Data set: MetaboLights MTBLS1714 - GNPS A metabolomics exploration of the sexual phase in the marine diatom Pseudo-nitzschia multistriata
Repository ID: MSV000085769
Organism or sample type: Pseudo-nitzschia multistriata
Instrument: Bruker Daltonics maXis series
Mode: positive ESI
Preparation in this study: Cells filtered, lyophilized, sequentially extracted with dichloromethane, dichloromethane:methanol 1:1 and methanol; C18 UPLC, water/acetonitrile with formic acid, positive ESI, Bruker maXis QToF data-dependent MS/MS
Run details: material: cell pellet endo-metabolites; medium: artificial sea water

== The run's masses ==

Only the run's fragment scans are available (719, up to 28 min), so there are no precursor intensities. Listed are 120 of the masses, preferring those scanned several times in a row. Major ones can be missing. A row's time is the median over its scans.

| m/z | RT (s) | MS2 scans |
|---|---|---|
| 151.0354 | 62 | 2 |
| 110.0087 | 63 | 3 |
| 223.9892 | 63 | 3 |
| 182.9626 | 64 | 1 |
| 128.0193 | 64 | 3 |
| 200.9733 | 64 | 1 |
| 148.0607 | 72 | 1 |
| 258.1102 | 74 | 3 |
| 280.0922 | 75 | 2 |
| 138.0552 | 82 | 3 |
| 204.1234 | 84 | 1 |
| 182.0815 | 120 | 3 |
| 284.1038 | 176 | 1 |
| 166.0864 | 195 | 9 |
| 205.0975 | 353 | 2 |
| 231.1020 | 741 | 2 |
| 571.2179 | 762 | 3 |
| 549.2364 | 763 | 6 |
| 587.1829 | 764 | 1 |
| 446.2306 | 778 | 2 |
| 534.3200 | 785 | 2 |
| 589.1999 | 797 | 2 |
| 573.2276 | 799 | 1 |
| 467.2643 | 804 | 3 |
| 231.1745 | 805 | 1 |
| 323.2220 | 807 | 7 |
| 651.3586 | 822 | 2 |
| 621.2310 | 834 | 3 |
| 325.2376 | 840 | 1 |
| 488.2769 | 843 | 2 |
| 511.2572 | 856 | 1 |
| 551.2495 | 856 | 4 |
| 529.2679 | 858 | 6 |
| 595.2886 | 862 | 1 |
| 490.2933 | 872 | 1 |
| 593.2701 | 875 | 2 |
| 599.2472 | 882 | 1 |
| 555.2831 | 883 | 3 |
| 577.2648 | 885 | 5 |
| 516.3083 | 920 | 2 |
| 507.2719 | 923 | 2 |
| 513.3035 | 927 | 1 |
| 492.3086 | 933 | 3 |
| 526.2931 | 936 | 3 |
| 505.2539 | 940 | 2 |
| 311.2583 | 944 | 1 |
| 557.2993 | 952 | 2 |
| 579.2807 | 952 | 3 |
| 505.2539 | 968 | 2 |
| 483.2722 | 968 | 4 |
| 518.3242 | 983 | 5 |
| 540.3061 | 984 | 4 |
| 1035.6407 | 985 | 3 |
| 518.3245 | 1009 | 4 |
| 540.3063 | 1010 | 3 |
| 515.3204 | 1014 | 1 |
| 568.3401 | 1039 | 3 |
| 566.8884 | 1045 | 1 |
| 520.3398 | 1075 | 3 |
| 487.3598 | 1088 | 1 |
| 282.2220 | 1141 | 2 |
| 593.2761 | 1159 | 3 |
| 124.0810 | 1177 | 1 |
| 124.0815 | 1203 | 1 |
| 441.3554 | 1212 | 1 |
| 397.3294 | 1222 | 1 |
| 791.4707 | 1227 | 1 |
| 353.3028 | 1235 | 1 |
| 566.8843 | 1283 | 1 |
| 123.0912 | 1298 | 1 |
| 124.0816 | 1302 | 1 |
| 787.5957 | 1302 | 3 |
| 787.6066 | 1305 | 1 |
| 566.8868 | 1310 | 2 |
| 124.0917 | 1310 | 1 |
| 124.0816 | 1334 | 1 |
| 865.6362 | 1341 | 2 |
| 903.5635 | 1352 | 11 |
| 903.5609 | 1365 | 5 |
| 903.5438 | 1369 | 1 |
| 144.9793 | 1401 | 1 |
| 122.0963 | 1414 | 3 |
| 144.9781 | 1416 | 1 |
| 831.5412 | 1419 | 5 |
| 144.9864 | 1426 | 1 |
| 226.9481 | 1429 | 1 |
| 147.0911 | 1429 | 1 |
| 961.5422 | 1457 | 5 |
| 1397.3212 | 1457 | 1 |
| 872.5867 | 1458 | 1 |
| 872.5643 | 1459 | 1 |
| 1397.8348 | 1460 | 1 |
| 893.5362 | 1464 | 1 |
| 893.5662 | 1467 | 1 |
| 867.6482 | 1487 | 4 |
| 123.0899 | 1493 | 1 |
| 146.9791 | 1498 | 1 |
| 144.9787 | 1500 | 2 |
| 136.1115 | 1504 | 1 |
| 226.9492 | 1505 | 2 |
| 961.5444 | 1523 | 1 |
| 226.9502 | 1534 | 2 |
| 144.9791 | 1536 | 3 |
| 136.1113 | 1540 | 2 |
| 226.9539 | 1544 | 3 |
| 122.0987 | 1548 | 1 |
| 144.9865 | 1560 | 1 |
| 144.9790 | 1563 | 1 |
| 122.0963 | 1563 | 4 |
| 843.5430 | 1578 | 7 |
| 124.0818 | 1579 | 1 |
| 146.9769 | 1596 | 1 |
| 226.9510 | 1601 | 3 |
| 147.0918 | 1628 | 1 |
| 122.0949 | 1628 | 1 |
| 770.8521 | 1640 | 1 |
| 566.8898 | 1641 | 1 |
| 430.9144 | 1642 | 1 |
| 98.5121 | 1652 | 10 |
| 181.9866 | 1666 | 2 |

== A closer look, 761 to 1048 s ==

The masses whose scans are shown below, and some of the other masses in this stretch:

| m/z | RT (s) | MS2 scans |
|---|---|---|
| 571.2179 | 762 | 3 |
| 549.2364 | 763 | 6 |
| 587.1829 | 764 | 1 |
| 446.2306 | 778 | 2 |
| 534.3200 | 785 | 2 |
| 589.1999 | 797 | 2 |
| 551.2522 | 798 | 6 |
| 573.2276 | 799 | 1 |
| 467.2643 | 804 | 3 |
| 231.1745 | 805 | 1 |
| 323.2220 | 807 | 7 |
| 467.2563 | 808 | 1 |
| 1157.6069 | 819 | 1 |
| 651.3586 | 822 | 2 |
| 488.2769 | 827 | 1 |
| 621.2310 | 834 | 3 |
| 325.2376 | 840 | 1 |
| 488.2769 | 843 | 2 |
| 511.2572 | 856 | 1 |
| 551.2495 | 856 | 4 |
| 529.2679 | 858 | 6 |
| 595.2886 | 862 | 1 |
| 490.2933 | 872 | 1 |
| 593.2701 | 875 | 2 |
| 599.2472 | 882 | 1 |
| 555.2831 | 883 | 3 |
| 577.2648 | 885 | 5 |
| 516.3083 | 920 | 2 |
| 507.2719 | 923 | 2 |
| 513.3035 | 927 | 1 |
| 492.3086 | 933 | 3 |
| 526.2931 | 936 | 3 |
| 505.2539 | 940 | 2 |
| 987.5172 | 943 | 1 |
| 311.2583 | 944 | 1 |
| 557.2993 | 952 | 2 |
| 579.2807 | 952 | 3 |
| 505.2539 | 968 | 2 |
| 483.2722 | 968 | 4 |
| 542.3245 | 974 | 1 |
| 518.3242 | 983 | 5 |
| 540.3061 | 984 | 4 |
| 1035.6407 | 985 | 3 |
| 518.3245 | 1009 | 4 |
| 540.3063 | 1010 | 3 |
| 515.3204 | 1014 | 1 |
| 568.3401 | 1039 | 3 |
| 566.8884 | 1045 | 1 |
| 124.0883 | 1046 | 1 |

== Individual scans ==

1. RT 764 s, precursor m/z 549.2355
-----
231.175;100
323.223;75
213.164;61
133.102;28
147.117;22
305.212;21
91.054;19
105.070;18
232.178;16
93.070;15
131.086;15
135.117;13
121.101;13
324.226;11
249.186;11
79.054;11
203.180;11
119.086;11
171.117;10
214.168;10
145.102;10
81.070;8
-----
A weak lead: SQMG 16:4, C25H40O11S, [M+H]+. Estimated probability 0.68.
Peak assignments: 79.054: C6H7+ | 81.070: C6H9+ | 91.054: C7H7+ | 93.070: C7H9+ | 105.070: C8H9+ | 119.086: C9H11+ | 121.101: C9H13+ | 131.086: C10H11+ | 133.102: C10H13+ | 135.117: C10H15+ | 145.102: C11H13+ | 147.117: C11H15+ | 171.117: C13H15+ | 203.180: C15H23+ | 213.164: C16H21+ | 231.175: C16H23O+ | 249.186: C16H25O2+ | 305.212: C19H29O3+ | 323.223: C19H31O4+

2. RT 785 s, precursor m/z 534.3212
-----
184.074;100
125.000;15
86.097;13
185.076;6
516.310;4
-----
Probably PC 18:2, C26H48NO8P, as [M+H]+. Estimated probability 0.72.
Peak assignments: 86.097: C5H12N+ | 125.000: C2H6O4P+ | 184.074: C5H15NO4P+ | 516.310: C26H47NO7P+ (loss of H2O)

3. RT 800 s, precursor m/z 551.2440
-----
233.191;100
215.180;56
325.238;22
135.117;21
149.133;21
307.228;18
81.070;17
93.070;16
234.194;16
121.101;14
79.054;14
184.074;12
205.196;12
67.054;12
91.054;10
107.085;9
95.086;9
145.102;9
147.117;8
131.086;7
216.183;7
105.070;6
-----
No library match. Ranked ion formulas (unconfirmed): C23H39N2O13+, score 0.25. Fragments with one fitting formula: 149.133 C11H17+, 147.117 C11H15+, 145.102 C11H13+, 135.117 C10H15+, 131.086 C10H11+, 121.101 C9H13+, 107.085 C8H11+, 105.070 C8H9+, 95.086 C7H11+, 93.070 C7H9+, 91.054 C7H7+, 81.070 C6H9+, 79.054 C6H7+, 67.054 C5H7+.

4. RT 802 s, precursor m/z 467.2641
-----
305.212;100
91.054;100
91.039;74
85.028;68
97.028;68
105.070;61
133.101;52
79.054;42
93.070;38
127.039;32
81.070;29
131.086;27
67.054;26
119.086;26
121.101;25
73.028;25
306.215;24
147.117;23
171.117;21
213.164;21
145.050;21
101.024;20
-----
Probably MGMG 16:4, C25H40O9, as [M+H-H2O]+. Estimated probability 0.79.
Peak assignments: 67.054: C5H7+ | 73.028: C3H5O2+ | 79.054: C6H7+ | 81.070: C6H9+ | 85.028: C4H5O2+ | 91.039: C3H7O3+ | 91.054: C7H7+ | 93.070: C7H9+ | 97.028: C5H5O2+ | 101.024: C4H5O3+ | 105.070: C8H9+ | 119.086: C9H11+ | 121.101: C9H13+ | 127.039: C6H7O3+ | 131.086: C10H11+ | 133.101: C10H13+ | 145.050: C6H9O4+ | 147.117: C11H15+ | 171.117: C13H15+ | 213.164: C16H21+ | 305.212: C19H29O3+

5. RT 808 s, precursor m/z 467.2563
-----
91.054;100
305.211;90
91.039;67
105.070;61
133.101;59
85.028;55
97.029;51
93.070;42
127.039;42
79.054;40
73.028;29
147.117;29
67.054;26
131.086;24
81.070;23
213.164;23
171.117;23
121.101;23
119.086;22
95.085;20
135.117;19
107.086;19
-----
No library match. Ranked ion formulas (unconfirmed): C25H40O6P+, score 0.46. Fragments with one fitting formula: 171.117 C13H15+, 147.117 C11H15+, 135.117 C10H15+, 133.101 C10H13+, 131.086 C10H11+, 127.039 C6H7O3+, 121.101 C9H13+, 119.086 C9H11+, 107.086 C8H11+, 105.070 C8H9+, 97.029 C5H5O2+, 95.085 C7H11+, 93.070 C7H9+, 91.054 C7H7+, 91.039 C3H7O3+, 85.028 C4H5O2+, 81.070 C6H9+, 79.054 C6H7+, 73.028 C3H5O2+, 67.054 C5H7+. Commonly read as 91.054 (benzyl or tropylium), though other structures fit.

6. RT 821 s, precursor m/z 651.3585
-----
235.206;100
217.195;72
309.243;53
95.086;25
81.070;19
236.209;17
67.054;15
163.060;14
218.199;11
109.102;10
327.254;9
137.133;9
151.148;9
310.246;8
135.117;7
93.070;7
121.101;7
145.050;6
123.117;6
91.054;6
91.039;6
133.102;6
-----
Tentative composition C31H55O14+.
Peak assignments: 67.054: C5H7+ | 81.070: C6H9+ | 91.039: C3H7O3+ | 91.054: C7H7+ | 93.070: C7H9+ | 95.086: C7H11+ | 109.102: C8H13+ | 121.101: C9H13+ | 123.117: C9H15+ | 133.102: C10H13+ | 135.117: C10H15+ | 137.133: C10H17+ | 145.050: C6H9O4+ | 151.148: C11H19+ | 163.060: C6H11O5+ | 217.195: C16H25+ | 235.206: C16H27O+ | 309.243: C19H33O3+ | 327.254: C19H35O4+

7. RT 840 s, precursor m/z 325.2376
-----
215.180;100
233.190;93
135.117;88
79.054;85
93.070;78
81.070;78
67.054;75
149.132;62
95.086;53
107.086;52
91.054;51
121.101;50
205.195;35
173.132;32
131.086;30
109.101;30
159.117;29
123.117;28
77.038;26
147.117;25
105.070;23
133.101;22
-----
Probably MG 16:3, C19H32O4, as [M+H]+. Estimated probability 0.87.
Peak assignments: 67.054: C5H7+ | 77.038: C6H5+ | 79.054: C6H7+ | 81.070: C6H9+ | 91.054: C7H7+ | 93.070: C7H9+ | 95.086: C7H11+ | 105.070: C8H9+ | 107.086: C8H11+ | 109.101: C8H13+ | 121.101: C9H13+ | 123.117: C9H15+ | 131.086: C10H11+ | 133.101: C10H13+ | 135.117: C10H15+ | 147.117: C11H15+ | 149.132: C11H17+ | 159.117: C12H15+ | 173.132: C13H17+ | 205.195: C15H25+ | 215.180: C16H23+ | 233.190: C16H25O+ (loss of C3H8O3)

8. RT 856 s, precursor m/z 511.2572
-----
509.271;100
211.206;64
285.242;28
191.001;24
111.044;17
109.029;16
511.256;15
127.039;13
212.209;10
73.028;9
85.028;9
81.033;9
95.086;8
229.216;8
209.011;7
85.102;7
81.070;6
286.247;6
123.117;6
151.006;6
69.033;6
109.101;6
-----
The ion is C23H43O10S+. Another ion of the same compound would help confirm this. Estimated probability 0.95.
Peak assignments: 69.033: C4H5O+ | 73.028: C3H5O2+ | 81.033: C5H5O+ | 81.070: C6H9+ | 85.028: C4H5O2+ | 85.102: C6H13+ | 95.086: C7H11+ | 109.029: C6H5O2+ | 109.101: C8H13+ | 111.044: C6H7O2+ | 123.117: C9H15+ | 127.039: C6H7O3+ | 151.006: C4H7O4S+ | 191.001: C6H7O5S+ | 209.011: C6H9O6S+ | 211.206: C14H27O+ | 229.216: C14H29O2+ | 285.242: C17H33O3+ | 511.256: C23H43O10S+ (precursor)

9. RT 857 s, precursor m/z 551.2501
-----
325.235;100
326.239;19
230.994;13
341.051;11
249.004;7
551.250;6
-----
Probably SQMG 14:0, C23H44O11S, as [M+Na]+. Estimated probability 0.79.
Peak assignments: 325.235: C17H34NaO4+ | 341.051: C9H18NaO10S+ | 551.250: C23H44NaO11S+ (precursor)

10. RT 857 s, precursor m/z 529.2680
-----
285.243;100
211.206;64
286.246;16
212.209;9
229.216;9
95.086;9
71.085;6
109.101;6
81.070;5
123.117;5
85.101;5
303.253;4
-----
Elutes with scan 9, and the two masses fit one molecule, C23H44O11S, as [M+Na]+ there and [M+H]+ here. A weak lead: SQMG 14:0, C23H44O11S, [M+H]+. Estimated probability 0.66.
Peak assignments: 71.085: C5H11+ | 81.070: C6H9+ | 85.101: C6H13+ | 95.086: C7H11+ | 109.101: C8H13+ | 123.117: C9H15+ | 211.206: C14H27O+ | 229.216: C14H29O2+ | 285.243: C17H33O3+ | 303.253: C17H35O4+

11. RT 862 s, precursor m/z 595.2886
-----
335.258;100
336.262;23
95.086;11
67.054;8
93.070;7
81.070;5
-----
A weak lead: LPI 18:3, C27H47O12P, [M+H]+. Estimated probability 0.64.
Peak assignments: 67.054: C5H7+ | 81.070: C6H9+ | 93.070: C7H9+ | 95.086: C7H11+ | 335.258: C21H35O3+

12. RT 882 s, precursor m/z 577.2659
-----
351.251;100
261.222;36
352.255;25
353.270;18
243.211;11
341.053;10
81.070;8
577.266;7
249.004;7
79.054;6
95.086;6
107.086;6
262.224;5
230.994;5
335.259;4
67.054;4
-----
A weak lead: SQMG 16:1, C25H46O11S, [M+Na]+. Estimated probability 0.54.
Peak assignments: 67.054: C5H7+ | 79.054: C6H7+ | 81.070: C6H9+ | 95.086: C7H11+ | 107.086: C8H11+ | 230.994: C6H8NaO6S+ | 243.211: C18H27+ | 261.222: C18H29O+ | 335.259: C21H35O3+ | 351.251: C19H36NaO4+ | 353.270: C21H37O4+ | 577.266: C25H46NaO11S+ (precursor)

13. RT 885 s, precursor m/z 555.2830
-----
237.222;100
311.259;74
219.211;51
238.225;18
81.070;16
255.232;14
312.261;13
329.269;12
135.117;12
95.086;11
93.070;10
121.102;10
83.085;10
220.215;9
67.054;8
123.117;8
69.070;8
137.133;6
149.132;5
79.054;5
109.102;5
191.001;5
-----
Comes out with scan 12, and together they fit one molecule, C25H46O11S, as [M+Na]+ there and [M+H]+ here. So this ion is probably C25H47O11S+.
Peak assignments: 67.054: C5H7+ | 69.070: C5H9+ | 79.054: C6H7+ | 81.070: C6H9+ | 83.085: C6H11+ | 93.070: C7H9+ | 95.086: C7H11+ | 109.102: C8H13+ | 121.102: C9H13+ | 123.117: C9H15+ | 135.117: C10H15+ | 137.133: C10H17+ | 149.132: C11H17+ | 191.001: C6H7O5S+ | 219.211: C16H27+ | 237.222: C16H29O+ | 255.232: C16H31O2+ | 311.259: C19H35O3+ | 329.269: C19H37O4+

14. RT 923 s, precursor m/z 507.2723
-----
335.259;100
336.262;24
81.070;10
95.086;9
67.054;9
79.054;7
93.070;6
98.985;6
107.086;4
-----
Probably LPG 18:3, C24H43O9P, as [M+H]+. Estimated probability 0.73.
Peak assignments: 67.054: C5H7+ | 79.054: C6H7+ | 81.070: C6H9+ | 93.070: C7H9+ | 95.086: C7H11+ | 98.985: H4O4P+ | 107.086: C8H11+ | 335.259: C21H35O3+

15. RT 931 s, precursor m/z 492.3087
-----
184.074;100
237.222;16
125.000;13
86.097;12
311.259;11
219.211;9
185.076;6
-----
Likely formula C24H46NO7P ([M+H]+, ion C24H47NO7P+). Estimated probability 0.84. Likely class: Glycerophospholipids.
Peak assignments: 86.097: C5H12N+ | 125.000: C2H6O4P+ | 184.074: C5H15NO4P+ | 219.211: C16H27+ | 237.222: C16H29O+ | 311.259: C19H35O3+

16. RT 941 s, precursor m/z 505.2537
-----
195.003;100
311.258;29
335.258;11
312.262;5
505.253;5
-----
A weak lead: LPG 16:1, C22H43O9P, [M+Na]+. Estimated probability 0.58.
Peak assignments: 195.003: C3H9NaO6P+ | 311.258: C19H35O3+ | 335.258: C21H35O3+ | 505.253: C22H43NaO9P+ (precursor)

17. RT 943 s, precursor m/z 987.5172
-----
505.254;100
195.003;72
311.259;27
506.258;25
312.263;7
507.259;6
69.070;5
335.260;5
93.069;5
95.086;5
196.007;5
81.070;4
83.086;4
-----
Comes out with scan 16, and together they fit one molecule, C22H43O9P, as [M+Na]+ there and [2M+Na]+ here. That would make the ion C44H86NaO18P2+.
Peak assignments: 69.070: C5H9+ | 81.070: C6H9+ | 83.086: C6H11+ | 93.069: C7H9+ | 95.086: C7H11+ | 195.003: C3H9NaO6P+ | 311.259: C19H35O3+ | 335.260: C21H35O3+

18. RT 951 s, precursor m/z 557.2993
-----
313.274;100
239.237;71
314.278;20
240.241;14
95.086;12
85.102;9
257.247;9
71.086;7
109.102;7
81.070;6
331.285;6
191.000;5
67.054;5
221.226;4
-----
A weak lead: SQMG 16:0, C25H48O11S, [M+H]+. Estimated probability 0.65.
Peak assignments: 67.054: C5H7+ | 71.086: C5H11+ | 81.070: C6H9+ | 85.102: C6H13+ | 95.086: C7H11+ | 109.102: C8H13+ | 191.000: C6H7O5S+ | 221.226: C16H29+ | 239.237: C16H31O+ | 257.247: C16H33O2+ | 313.274: C19H37O3+ | 331.285: C19H39O4+

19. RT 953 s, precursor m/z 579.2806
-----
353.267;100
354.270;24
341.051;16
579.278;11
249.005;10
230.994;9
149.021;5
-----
Appears at about the same time as scan 18, and together they fit one molecule, C25H48O11S, as [M+H]+ there and [M+Na]+ here. Probably SQMG 16:0, C25H48O11S, as [M+Na]+. Estimated probability 0.75.
Peak assignments: 230.994: C6H8NaO6S+ | 341.051: C9H18NaO10S+ | 353.267: C19H38NaO4+ | 579.278: C25H48NaO11S+ (precursor)

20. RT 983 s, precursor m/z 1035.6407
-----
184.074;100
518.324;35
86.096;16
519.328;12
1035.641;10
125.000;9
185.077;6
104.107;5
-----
Probably LPC 18:3, C26H48NO7P, as [2M+H]+. Another ion of the same compound would help confirm this. Estimated probability 0.71.
Peak assignments: 86.096: C5H12N+ | 104.107: C5H14NO+ | 125.000: C2H6O4P+ | 184.074: C5H15NO4P+ | 518.324: C26H49NO7P+ | 1035.641: C52H97N2O14P2+ (precursor)

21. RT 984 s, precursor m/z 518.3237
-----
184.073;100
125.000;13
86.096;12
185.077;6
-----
Comes out with scan 20, and together they fit one molecule, C26H48NO7P, as [2M+H]+ there and [M+H]+ here. That would make the ion C26H49NO7P+.
Peak assignments: 86.096: C5H12N+ | 125.000: C2H6O4P+ | 184.073: C5H15NO4P+

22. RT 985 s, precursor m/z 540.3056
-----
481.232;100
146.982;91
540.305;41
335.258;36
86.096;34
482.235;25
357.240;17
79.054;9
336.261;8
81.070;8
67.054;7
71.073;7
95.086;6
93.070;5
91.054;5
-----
Elutes with scan 20, and together they fit one molecule, C26H48NO7P, as [2M+H]+ there and [M+Na]+ here. A weak lead: LPC 18:3, C26H48NO7P, [M+Na]+. Estimated probability 0.63.
Peak assignments: 67.054: C5H7+ | 79.054: C6H7+ | 81.070: C6H9+ | 86.096: C5H12N+ | 91.054: C7H7+ | 93.070: C7H9+ | 95.086: C7H11+ | 146.982: C2H5NaO4P+ | 481.232: C23H39NaO7P+ (loss of C3H9N) | 540.305: C26H48NNaO7P+ (precursor)

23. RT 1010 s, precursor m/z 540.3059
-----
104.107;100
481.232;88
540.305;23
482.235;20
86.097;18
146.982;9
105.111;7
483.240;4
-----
Likely formula C26H48NO7P ([M+Na]+, ion C26H48NNaO7P+). Estimated probability 0.99. Likely class: Glycerophospholipids.
Peak assignments: 86.097: C5H12N+ | 104.107: C5H14NO+ | 146.982: C2H5NaO4P+ | 481.232: C23H39NaO7P+ (loss of C3H9N) | 540.305: C26H48NNaO7P+ (precursor)

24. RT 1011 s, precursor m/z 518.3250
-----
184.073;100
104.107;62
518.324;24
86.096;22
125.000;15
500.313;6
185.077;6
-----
Appears at about the same time as scan 23, and the two masses fit one molecule, C26H48NO7P, as [M+Na]+ there and [M+H]+ here. Lipid: LPC 18:3 (C26H48NO7P, [M+H]+).
Peak assignments: 86.096: C5H12N+ | 104.107: C5H14NO+ | 125.000: C2H6O4P+ | 184.073: C5H15NO4P+ | 500.313: C26H47NO6P+ (loss of H2O) | 518.324: C26H49NO7P+ (precursor)

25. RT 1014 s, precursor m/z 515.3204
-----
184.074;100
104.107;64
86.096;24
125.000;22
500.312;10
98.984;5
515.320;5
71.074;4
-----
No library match. Formula: undetermined. Fragments with one fitting formula: 104.107 C5H14NO+, 86.096 C5H12N+. Commonly read as 104.107 (choline), though other structures fit.

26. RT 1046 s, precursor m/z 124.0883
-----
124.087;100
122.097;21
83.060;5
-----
Tentative composition C6H10N3+.

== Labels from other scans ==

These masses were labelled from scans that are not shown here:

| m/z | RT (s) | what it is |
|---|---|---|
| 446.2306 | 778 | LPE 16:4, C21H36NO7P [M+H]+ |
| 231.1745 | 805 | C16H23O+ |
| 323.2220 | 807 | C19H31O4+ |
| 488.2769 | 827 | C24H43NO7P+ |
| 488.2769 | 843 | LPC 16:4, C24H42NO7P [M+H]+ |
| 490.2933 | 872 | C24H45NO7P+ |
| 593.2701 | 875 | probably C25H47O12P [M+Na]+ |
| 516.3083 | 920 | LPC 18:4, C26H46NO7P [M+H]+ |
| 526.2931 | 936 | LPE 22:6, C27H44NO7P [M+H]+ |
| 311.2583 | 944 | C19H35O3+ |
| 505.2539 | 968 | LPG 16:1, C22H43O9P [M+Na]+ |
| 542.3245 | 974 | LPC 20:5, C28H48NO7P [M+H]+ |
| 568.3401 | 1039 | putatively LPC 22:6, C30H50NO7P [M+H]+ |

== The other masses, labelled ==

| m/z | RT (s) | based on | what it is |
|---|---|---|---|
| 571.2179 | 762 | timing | probably [M+Na]+ of the molecule that gives 549.2364 (tentatively SQMG 16:4) |
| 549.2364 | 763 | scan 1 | tentatively SQMG 16:4, C25H40O11S [M+H]+ |
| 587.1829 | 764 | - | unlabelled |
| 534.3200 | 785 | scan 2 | likely PC 18:2, C26H48NO8P [M+H]+ |
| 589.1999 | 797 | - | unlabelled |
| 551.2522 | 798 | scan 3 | unlabelled |
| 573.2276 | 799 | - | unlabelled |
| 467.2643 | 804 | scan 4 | likely MGMG 16:4, C25H40O9 [M+H-H2O]+ |
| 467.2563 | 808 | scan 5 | unlabelled |
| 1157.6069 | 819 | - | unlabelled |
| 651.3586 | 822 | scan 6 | tentatively C31H55O14+ |
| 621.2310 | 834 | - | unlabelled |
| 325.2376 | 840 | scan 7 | likely MG 16:3, C19H32O4 [M+H]+ |
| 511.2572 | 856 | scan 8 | probably C23H43O10S+ |
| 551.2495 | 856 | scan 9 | likely SQMG 14:0, C23H44O11S [M+Na]+ |
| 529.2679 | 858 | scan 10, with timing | probably [M+H]+ of the molecule that gives 551.2495 (likely SQMG 14:0) |
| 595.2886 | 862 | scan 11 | tentatively LPI 18:3, C27H47O12P [M+H]+ |
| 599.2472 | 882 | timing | probably [M+2Na-H]+ of the molecule that gives 577.2648 (tentatively SQMG 16:1) |
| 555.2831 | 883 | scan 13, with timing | probably [M+H]+ of the molecule that gives 577.2648 (tentatively SQMG 16:1) |
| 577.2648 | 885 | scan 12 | tentatively SQMG 16:1, C25H46O11S [M+Na]+ |
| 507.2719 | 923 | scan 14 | likely LPG 18:3, C24H43O9P [M+H]+ |
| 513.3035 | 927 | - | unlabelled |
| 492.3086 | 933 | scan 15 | probably C24H46NO7P [M+H]+ |
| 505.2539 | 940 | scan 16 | tentatively LPG 16:1, C22H43O9P [M+Na]+ |
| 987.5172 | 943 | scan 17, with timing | probably [2M+Na]+ of the molecule that gives 505.2539 (tentatively LPG 16:1) |
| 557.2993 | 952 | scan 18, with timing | probably [M+H]+ of the molecule that gives 579.2807 (likely SQMG 16:0) |
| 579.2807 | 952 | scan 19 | likely SQMG 16:0, C25H48O11S [M+Na]+ |
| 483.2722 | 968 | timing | probably [M+H]+ of the molecule that gives 505.2539 (LPG 16:1) |
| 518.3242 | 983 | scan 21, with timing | probably [M+H]+ of the molecule that gives 1035.6407 (likely LPC 18:3) |
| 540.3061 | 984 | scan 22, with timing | probably [M+Na]+ of the molecule that gives 1035.6407 (likely LPC 18:3) |
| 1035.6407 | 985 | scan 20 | likely LPC 18:3, C26H48NO7P [2M+H]+ |
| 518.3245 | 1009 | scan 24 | LPC 18:3, C26H48NO7P [M+H]+ |
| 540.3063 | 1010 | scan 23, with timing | probably [M+Na]+ of the molecule that gives 518.3245 (LPC 18:3) |
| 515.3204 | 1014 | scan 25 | unlabelled |
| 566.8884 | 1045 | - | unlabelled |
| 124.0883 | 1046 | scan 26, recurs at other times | tentatively C6H10N3+ (perhaps background, or a peak's tail) |

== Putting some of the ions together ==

- At 763 s, 2 masses probably come from one molecule, tentatively SQMG 16:4 (C25H40O11S): 549.2364 [M+H]+ and 571.2179 [M+Na]+.
- At 856 s, 2 masses probably come from one molecule, likely SQMG 14:0 (C23H44O11S): 551.2495 [M+Na]+ and 529.2679 [M+H]+.
- At 885 s, 3 masses probably come from one molecule, tentatively SQMG 16:1 (C25H46O11S): 577.2648 [M+Na]+, 555.2831 [M+H]+ and 599.2472 [M+2Na-H]+.
- At 940 s, 2 masses probably come from one molecule, tentatively LPG 16:1 (C22H43O9P): 505.2539 [M+Na]+ and 987.5172 [2M+Na]+.
- At 952 s, 2 masses probably come from one molecule, likely SQMG 16:0 (C25H48O11S): 579.2807 [M+Na]+ and 557.2993 [M+H]+.
- At 968 s, 2 masses probably come from one molecule, LPG 16:1 (C22H43O9P): 505.2539 [M+Na]+ and 483.2722 [M+H]+.
- At 985 s, 3 masses probably come from one molecule, likely LPC 18:3 (C26H48NO7P): 1035.6407 [2M+H]+, 518.3242 [M+H]+ and 540.3061 [M+Na]+.
- At 1009 s, 2 masses probably come from one molecule, LPC 18:3 (C26H48NO7P): 518.3245 [M+H]+ and 540.3063 [M+Na]+.